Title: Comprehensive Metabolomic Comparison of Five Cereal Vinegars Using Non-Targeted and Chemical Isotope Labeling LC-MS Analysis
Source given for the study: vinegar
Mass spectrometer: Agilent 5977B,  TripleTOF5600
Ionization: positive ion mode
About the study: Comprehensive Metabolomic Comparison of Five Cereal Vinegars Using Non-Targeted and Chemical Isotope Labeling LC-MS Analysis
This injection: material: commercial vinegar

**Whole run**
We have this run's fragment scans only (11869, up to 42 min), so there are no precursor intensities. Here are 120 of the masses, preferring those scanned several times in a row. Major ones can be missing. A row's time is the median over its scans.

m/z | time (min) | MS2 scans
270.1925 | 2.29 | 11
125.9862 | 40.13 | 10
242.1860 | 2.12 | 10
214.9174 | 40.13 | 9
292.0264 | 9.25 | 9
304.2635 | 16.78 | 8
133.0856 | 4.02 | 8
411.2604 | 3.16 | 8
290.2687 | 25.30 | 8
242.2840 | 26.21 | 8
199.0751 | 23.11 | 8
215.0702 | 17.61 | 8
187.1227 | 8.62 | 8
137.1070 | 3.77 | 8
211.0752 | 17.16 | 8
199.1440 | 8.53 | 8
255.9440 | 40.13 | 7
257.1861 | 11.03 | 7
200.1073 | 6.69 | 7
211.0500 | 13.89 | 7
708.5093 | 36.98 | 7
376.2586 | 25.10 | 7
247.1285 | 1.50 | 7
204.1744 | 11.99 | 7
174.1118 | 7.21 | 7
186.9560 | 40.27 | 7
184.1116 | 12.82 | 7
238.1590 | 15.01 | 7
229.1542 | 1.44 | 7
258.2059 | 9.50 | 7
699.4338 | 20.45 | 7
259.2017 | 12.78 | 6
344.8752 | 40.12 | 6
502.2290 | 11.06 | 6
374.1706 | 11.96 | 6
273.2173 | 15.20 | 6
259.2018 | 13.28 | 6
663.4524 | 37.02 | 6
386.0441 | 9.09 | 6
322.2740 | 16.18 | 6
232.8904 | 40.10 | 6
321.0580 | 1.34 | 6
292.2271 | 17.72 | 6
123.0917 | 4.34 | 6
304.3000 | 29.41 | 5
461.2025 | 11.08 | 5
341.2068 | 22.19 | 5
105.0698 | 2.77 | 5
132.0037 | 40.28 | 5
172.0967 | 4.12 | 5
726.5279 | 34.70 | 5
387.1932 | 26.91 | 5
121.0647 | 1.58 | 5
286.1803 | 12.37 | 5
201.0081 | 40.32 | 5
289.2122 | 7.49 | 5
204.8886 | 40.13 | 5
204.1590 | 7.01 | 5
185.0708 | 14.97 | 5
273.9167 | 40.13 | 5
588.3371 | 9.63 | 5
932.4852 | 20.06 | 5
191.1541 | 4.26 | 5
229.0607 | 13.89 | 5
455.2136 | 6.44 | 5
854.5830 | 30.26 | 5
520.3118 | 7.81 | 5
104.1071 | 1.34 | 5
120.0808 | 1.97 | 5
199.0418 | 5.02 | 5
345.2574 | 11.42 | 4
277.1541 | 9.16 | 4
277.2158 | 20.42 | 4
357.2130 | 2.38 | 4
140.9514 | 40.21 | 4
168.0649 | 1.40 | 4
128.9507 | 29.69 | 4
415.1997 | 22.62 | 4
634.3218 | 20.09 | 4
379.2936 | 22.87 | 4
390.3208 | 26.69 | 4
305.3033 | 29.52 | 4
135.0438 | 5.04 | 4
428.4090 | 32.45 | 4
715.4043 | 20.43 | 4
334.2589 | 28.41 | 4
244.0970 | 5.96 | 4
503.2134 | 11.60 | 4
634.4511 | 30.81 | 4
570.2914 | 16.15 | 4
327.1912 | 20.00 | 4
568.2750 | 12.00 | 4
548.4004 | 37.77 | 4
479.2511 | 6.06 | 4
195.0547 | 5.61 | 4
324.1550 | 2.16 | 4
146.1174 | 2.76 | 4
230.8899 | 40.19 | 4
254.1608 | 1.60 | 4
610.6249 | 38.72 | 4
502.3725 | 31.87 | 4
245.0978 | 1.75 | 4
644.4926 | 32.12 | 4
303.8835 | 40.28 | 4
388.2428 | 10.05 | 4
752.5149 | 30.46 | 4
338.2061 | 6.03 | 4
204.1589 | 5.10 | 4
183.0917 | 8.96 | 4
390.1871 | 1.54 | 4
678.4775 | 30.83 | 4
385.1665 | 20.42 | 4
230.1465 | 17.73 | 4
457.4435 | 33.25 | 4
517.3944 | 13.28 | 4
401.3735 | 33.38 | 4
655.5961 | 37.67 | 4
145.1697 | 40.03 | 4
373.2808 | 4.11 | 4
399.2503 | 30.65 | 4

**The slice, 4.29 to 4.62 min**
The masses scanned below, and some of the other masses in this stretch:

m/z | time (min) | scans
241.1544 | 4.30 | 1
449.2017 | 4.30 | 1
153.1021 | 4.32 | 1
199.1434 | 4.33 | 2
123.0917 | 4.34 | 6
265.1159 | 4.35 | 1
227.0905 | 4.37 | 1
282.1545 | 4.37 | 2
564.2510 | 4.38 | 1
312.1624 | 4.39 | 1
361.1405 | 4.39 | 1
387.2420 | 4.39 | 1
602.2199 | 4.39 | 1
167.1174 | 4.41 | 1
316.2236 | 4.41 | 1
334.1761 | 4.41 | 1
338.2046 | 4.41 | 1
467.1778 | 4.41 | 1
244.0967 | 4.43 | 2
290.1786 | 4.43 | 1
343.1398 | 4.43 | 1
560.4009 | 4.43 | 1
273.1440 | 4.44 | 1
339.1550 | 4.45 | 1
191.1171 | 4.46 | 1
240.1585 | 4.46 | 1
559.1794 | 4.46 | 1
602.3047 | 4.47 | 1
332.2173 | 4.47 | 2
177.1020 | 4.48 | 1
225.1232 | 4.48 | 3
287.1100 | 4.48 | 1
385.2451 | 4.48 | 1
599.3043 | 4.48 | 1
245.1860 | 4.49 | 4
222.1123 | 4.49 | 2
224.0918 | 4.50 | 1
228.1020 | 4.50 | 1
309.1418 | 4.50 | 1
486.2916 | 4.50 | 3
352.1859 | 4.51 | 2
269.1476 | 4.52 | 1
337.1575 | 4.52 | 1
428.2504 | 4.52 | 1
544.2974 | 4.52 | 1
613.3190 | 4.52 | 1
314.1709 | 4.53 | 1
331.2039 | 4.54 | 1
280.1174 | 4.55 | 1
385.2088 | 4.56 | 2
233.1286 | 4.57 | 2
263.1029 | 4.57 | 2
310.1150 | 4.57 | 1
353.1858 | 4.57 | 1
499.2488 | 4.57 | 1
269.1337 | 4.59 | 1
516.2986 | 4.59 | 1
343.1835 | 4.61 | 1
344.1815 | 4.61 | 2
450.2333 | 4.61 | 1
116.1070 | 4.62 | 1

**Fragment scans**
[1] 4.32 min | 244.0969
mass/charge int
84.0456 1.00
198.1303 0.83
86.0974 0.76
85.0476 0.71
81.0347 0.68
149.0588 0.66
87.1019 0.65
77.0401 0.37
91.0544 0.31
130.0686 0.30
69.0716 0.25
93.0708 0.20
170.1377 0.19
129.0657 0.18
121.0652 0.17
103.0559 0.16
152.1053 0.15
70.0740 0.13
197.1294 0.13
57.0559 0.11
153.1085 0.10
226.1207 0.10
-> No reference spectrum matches. No confident formula. Low-mass fragments fit 93.0708 C7H9+, 91.0544 C7H7+, 86.0974 C5H12N+, 84.0456 C4H6NO+, 81.0347 C5H5O+. Commonly read as 91.0544 (benzyl or tropylium), 86.0974 (leucine or isoleucine immonium), 84.0456 (glutamate or glutamine fragment), though other structures fit.

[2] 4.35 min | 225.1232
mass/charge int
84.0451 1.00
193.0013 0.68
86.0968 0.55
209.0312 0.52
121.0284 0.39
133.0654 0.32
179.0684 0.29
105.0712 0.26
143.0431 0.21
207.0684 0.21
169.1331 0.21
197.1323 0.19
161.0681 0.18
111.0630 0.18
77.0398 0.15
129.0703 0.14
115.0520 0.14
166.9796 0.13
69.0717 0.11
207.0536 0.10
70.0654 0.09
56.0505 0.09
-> Best ion formula, uncertain: C11H17N2O3+.
Peak assignments:
- m/z 56.0505 C3H6N+ loss of C8H11NO3
- m/z 70.0654 C4H8N+ loss of C7H9NO3
- m/z 77.0398 C6H5+ loss of C5H12N2O3
- m/z 84.0451 C4H6NO+ loss of C7H11NO2
- m/z 86.0968 C5H12N+ loss of C6H5NO3
- m/z 105.0712 C8H9+ loss of C3H8N2O3
- m/z 121.0284 C7H5O2+ loss of C4H12N2O
- m/z 129.0703 C10H9+
- m/z 133.0654 C9H9O+ loss of C2H8N2O2
- m/z 169.1331 C9H17N2O+ loss of C2O2

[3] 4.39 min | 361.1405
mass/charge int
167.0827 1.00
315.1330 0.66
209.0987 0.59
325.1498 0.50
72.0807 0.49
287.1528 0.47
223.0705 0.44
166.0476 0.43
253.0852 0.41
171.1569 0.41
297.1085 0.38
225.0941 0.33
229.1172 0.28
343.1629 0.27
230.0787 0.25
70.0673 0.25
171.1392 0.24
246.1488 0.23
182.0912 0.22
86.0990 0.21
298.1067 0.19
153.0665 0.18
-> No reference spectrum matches. No confident formula. Low-mass fragments fit 171.1392 C10H19O2+, 72.0807 C4H10N+.

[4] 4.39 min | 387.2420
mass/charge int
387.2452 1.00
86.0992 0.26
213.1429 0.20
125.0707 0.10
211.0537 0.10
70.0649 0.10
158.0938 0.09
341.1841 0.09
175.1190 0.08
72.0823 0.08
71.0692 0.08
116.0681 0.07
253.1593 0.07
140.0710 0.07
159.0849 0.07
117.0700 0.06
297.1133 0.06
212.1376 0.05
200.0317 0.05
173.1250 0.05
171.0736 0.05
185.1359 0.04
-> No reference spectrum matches. No confident formula. Low-mass fragments fit 117.0700 C9H9+, 70.0649 C4H8N+. Commonly read as 70.0649 (proline immonium), though other structures fit.

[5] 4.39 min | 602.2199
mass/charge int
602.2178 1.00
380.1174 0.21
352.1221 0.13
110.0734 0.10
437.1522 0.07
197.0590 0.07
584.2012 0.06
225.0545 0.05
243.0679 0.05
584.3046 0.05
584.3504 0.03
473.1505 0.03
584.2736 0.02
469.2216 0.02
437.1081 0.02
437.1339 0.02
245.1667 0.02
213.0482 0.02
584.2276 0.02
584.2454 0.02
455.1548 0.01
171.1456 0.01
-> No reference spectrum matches. Tentative formulas, best first: C23H41NO15P+, score 0.09.

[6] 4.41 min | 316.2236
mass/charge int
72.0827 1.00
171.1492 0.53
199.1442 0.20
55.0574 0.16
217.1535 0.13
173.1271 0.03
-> Composition C15H30N3O4+; not identified further. Some main peaks are unassigned, so the spectrum may be mixed.

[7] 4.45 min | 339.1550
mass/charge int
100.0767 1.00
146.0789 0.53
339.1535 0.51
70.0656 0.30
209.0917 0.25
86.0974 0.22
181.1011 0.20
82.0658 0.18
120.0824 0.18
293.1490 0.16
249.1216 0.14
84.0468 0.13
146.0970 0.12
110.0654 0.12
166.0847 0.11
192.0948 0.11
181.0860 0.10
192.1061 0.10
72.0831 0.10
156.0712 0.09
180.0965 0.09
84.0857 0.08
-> Likely formula C16H22N2O6 ([M+H]+, ion C16H23N2O6+). Likely class: Carboxylic acids and derivatives.
Peak assignments:
- m/z 70.0656 C4H8N+
- m/z 82.0658 C5H8N+
- m/z 86.0974 C5H12N+
- m/z 100.0767 C5H10NO+
- m/z 146.0970 C10H12N+ loss of C6H11NO6
- m/z 181.0860 C10H13O3+ loss of C6H10N2O3
- m/z 181.1011 C14H13+
- m/z 209.0917 C10H13N2O3+ loss of C6H10O3
- m/z 293.1490 C15H21N2O4+ loss of CH2O2
- m/z 339.1535 precursor

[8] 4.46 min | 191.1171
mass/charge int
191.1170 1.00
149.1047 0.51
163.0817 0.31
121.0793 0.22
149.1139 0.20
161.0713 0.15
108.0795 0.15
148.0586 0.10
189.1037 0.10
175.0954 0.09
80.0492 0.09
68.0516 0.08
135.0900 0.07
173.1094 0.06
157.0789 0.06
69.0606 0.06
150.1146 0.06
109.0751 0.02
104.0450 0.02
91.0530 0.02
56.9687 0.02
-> Likely formula C11H14N2O ([M+H]+, ion C11H15N2O+).

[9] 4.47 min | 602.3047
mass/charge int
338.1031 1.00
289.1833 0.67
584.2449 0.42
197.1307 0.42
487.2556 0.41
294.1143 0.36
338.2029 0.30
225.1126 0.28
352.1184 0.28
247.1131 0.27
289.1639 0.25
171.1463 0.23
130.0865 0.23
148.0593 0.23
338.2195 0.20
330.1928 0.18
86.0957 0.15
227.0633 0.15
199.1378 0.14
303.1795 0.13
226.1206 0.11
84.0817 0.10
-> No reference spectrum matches. No confident formula. Low-mass fragments fit 86.0957 C5H12N+, 84.0817 C5H10N+.

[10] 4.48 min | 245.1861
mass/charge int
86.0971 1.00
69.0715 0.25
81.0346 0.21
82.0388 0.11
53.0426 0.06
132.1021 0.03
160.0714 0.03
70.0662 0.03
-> Likely formula C12H24N2O3 ([M+H]+, ion C12H25N2O3+). Likely class: Carboxylic acids and derivatives.
Peak assignments:
- m/z 81.0346 C5H5O+
- m/z 86.0971 C5H12N+ loss of C7H13NO3

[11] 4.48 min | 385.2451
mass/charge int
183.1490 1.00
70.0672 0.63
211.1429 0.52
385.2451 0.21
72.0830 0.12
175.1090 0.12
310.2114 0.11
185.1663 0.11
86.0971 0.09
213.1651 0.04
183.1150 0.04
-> Likely formula C18H32N4O5 ([M+H]+, ion C18H33N4O5+). Likely class: Polypeptides.
Peak assignments:
- m/z 86.0971 C5H12N+
- m/z 175.1090 C7H15N2O3+
- m/z 183.1490 C10H19N2O+
- m/z 185.1663 C10H21N2O+
- m/z 211.1429 C11H19N2O2+ loss of C7H14N2O3
- m/z 310.2114 C16H28N3O3+ loss of C2H5NO2
- m/z 385.2451 precursor
Possible structures for C18H32N4O5 [M+H]+ (probability):
- 0.08 CCC(C)C(NC(=O)C1CCCN1)C(=O)NC(C(=O)NCC(=O)O)C(C)C (in silico)
- 0.07 CC(C)CC(NC(=O)C1CCCN1)C(=O)NC(C(=O)NCC(=O)O)C(C)C (in silico)
- 0.85 other

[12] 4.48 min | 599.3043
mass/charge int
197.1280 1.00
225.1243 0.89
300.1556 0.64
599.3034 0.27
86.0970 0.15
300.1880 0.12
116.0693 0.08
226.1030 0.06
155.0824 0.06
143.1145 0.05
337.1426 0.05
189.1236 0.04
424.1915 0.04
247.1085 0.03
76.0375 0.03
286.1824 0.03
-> Best ion formula, uncertain: C26H43N6O10+. This ion alone may not settle the call.
Peak assignments:
- m/z 86.0970 C5H12N+
- m/z 155.0824 C7H11N2O2+
- m/z 189.1236 C8H17N2O3+
- m/z 197.1280 C10H17N2O2+
- m/z 225.1243 C11H17N2O3+
- m/z 226.1030 C6H16N3O6+
- m/z 300.1556 C13H22N3O5+
- m/z 300.1880 C9H26N5O6+
- m/z 424.1915 C16H30N3O10+ loss of C10H13N3
- m/z 599.3034 precursor

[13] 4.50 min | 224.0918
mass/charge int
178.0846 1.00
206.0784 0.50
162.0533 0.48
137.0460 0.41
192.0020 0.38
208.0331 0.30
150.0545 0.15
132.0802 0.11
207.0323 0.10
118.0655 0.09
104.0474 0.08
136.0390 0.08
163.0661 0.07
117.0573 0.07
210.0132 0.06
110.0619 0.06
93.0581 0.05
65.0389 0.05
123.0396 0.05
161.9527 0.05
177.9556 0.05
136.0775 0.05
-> Likely formula C11H13NO4 ([M+H]+, ion C11H14NO4+).

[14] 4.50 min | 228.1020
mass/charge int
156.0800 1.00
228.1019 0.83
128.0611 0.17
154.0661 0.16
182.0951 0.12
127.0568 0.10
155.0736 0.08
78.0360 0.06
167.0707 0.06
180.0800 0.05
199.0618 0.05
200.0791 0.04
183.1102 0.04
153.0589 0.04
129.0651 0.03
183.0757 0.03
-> Composition C14H14NO2+; not identified further.
Peak assignments:
- m/z 154.0661 C11H8N+ loss of C3H6O2
- m/z 156.0800 C11H10N+ loss of C3H4O2
- m/z 180.0800 C13H10N+ loss of CH4O2
- m/z 182.0951 C13H12N+ loss of CH2O2
- m/z 228.1019 precursor

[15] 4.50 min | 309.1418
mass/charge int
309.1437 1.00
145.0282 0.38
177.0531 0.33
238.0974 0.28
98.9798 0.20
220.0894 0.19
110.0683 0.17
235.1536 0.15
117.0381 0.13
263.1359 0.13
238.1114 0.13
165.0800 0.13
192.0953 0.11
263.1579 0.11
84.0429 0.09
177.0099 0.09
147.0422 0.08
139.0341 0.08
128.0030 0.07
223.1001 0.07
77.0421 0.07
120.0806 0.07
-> Best ion formula, uncertain: C15H21N2O5+. The call may need more than this one scan.

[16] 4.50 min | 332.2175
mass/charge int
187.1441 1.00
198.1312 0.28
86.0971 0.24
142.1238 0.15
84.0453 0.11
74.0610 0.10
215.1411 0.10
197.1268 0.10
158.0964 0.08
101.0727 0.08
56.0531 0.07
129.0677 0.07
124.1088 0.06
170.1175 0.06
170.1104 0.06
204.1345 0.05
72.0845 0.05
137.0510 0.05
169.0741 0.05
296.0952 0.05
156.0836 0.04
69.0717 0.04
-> Best ion formula, uncertain: C15H30N3O5+.
Peak assignments:
- m/z 74.0610 C3H8NO+
- m/z 84.0453 C4H6NO+
- m/z 86.0971 C5H12N+
- m/z 142.1238 C8H16NO+ loss of C7H14N2O4
- m/z 158.0964 C11H12N+
- m/z 170.1175 C9H16NO2+ loss of C6H14N2O3
- m/z 187.1441 C9H19N2O2+ loss of C6H11NO3
- m/z 204.1345 C8H18N3O3+ loss of C7H12O2
Possible structures for C15H29N3O5 [M+H]+ (probability):
- 0.10 Leu-Thr-Val, CC(C)CC(N)C(=O)NC(C(=O)NC(C(=O)O)C(C)C)C(C)O
- 0.06 Thr-Ile-Val, CCC(C)C(NC(=O)C(N)C(C)O)C(=O)NC(C(=O)O)C(C)C
- 0.05 Thr-Leu-Val, CC(C)CC(NC(=O)C(N)C(C)O)C(=O)NC(C(=O)O)C(C)C
- 0.79 other

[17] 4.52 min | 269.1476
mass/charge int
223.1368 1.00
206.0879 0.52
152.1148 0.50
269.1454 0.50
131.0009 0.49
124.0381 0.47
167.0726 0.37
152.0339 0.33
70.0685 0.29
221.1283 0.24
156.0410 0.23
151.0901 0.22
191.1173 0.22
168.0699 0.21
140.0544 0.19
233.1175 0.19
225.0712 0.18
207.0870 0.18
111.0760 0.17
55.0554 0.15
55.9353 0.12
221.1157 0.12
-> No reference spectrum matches. No confident formula. Low-mass fragments fit 55.0554 C4H7+.

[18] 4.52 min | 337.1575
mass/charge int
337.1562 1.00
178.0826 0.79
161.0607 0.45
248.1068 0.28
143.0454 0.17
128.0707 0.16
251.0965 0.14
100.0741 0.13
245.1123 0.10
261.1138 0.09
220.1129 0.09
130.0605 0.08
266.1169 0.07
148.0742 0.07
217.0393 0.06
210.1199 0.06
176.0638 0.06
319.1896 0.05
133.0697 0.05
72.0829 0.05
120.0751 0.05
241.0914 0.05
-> Best ion formula, uncertain: C14H23N3NaO5+. What was isolated is the M+1 isotope of that ion.

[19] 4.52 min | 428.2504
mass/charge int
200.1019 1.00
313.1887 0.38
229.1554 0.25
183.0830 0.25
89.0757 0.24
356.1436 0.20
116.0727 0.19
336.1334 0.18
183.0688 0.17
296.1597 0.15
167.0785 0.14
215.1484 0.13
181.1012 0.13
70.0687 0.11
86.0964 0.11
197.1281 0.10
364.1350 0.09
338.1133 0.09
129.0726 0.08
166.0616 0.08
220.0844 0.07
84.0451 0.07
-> Best ion formula, uncertain: C19H34N5O6+. The call may need more than this one scan.
Peak assignments:
- m/z 84.0451 C4H6NO+
- m/z 86.0964 C5H12N+
- m/z 166.0616 C7H8N3O2+
- m/z 181.1012 C14H13+
- m/z 197.1281 C10H17N2O2+
- m/z 200.1019 C8H14N3O3+
- m/z 229.1554 C11H21N2O3+ loss of C8H13N3O3
- m/z 296.1597 C14H22N3O4+ loss of C5H12N2O2

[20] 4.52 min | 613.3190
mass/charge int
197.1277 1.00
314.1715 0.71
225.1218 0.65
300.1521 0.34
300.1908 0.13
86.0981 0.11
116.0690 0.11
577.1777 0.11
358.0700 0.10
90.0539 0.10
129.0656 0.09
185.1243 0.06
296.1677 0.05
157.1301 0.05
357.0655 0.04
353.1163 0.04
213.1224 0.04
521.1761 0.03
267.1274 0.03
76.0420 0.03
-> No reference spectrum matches. No confident formula. Low-mass fragments fit 129.0656 C5H9N2O2+, 90.0539 C3H8NO2+.

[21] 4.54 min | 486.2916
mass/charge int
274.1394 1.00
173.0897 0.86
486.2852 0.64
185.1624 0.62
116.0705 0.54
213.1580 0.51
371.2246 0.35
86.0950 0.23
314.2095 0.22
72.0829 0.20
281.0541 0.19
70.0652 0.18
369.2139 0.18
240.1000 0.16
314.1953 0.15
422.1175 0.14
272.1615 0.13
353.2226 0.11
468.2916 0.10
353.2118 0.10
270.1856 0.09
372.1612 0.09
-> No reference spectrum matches. No confident formula. Low-mass fragments fit 116.0705 C5H10NO2+, 70.0652 C4H8N+. Commonly read as 70.0652 (proline immonium), though other structures fit.

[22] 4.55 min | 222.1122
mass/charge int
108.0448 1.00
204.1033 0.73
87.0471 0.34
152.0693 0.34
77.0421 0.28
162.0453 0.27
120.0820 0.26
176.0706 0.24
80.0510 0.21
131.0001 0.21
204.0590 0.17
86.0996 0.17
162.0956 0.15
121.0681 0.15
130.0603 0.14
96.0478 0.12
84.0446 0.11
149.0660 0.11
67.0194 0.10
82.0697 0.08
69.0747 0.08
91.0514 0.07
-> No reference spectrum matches. No confident formula. Precursor loses H2O to 204.1033, C2H6O to 176.0706. Low-mass fragments fit 120.0820 C8H10N+, 84.0446 C4H6NO+. Commonly read as 120.0820 (phenylalanine immonium), though other structures fit.

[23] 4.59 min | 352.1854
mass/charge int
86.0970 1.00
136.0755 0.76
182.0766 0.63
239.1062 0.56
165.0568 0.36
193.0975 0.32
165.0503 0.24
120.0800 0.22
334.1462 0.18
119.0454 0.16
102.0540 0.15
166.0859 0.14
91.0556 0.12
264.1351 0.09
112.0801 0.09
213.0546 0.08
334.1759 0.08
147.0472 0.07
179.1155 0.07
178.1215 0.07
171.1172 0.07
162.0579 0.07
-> [M+H]+ of C17H25N3O5; a weak lead is Ile-Gly-Tyr, CCC(C)C(N)C(=O)NCC(=O)NC(Cc1ccc(O)cc1)C(=O)O or something close to it.
Peak assignments:
- m/z 86.0970 C5H12N+
- m/z 91.0556 C7H7+
- m/z 102.0540 C4H8NO2+
- m/z 119.0454 C3H7N2O3+
- m/z 120.0800 C8H10N+
- m/z 136.0755 C8H10NO+
- m/z 165.0503 C4H9N2O5+ loss of C13H17N
- m/z 166.0859 C9H12NO2+ loss of C8H14N2O3
- m/z 171.1172 C13H15+ loss of C4H11N3O5
- m/z 178.1215 C11H16NO+ loss of C6H10N2O4
- m/z 182.0766 C4H12N3O5+ loss of C13H14
- m/z 193.0975 C10H13N2O2+ loss of C7H13NO3
- m/z 239.1062 C16H15O2+
- m/z 264.1351 C13H18N3O3+ loss of C4H8O2
- m/z 334.1759 C17H24N3O4+ loss of H2O
Possible structures for C17H25N3O5 [M+H]+ (probability):
- 0.30 Ile-Gly-Tyr, CCC(C)C(N)C(=O)NCC(=O)NC(Cc1ccc(O)cc1)C(=O)O
- 0.11 Leu-Gly-Tyr, CC(C)CC(N)C(=O)NCC(=O)NC(Cc1ccc(O)cc1)C(=O)O
- 0.07 Gly-Leu-Tyr, CC(C)CC(NC(=O)CN)C(=O)NC(Cc1ccc(O)cc1)C(=O)O
- 0.52 other

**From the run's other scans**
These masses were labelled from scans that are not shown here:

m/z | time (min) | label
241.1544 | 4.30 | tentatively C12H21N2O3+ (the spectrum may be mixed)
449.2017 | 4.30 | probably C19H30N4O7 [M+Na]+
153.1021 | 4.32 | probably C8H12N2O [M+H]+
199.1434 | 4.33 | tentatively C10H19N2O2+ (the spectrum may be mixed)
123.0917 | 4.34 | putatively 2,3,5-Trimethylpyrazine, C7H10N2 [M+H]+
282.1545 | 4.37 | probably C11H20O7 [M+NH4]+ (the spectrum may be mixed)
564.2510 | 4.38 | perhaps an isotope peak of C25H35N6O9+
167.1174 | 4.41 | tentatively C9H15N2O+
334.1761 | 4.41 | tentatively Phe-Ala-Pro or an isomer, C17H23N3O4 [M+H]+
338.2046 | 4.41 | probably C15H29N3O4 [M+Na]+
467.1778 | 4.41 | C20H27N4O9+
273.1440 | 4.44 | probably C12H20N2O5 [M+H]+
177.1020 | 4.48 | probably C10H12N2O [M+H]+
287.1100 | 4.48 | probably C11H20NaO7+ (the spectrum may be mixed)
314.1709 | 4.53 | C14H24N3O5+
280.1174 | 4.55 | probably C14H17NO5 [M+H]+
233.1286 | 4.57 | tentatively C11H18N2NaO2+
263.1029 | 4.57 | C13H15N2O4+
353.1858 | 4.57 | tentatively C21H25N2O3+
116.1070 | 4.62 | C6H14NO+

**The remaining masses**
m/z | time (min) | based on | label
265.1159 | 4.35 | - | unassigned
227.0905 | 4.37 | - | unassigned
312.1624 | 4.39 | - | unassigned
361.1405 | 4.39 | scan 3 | unassigned
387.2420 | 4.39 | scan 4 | unassigned
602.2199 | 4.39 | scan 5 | unassigned
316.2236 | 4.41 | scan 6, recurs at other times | probably C15H30N3O4+ (the spectrum may be mixed) (perhaps background, or a peak's tail)
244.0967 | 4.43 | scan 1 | unassigned
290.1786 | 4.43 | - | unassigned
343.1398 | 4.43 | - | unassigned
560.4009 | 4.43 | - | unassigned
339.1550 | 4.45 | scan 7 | probably C16H22N2O6 [M+H]+
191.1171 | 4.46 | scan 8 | probably C11H14N2O [M+H]+
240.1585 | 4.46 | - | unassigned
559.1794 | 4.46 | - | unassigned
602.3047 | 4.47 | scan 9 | unassigned
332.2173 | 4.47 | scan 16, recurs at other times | tentatively C15H30N3O5+ (perhaps background, or a peak's tail)
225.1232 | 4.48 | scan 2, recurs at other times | tentatively C11H17N2O3+ (perhaps background, or a peak's tail)
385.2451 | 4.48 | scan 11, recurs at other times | probably C18H32N4O5 [M+H]+ (perhaps background, or a peak's tail)
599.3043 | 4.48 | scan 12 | tentatively C26H43N6O10+
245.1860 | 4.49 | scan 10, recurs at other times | probably C12H24N2O3 [M+H]+ (perhaps background, or a peak's tail)
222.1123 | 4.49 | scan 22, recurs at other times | unassigned (perhaps background, or a peak's tail)
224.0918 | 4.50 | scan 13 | probably C11H13NO4 [M+H]+
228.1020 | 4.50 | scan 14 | C14H14NO2+
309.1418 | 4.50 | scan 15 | tentatively C15H21N2O5+
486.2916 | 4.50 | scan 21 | unassigned
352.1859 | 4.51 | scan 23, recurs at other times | tentatively Ile-Gly-Tyr or an isomer, C17H25N3O5 [M+H]+ (perhaps background, or a peak's tail)
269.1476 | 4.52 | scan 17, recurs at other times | unassigned (perhaps background, or a peak's tail)
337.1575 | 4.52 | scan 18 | perhaps an isotope peak of C14H23N3NaO5+
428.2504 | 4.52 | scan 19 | tentatively C19H34N5O6+
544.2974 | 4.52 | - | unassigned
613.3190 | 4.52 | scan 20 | unassigned
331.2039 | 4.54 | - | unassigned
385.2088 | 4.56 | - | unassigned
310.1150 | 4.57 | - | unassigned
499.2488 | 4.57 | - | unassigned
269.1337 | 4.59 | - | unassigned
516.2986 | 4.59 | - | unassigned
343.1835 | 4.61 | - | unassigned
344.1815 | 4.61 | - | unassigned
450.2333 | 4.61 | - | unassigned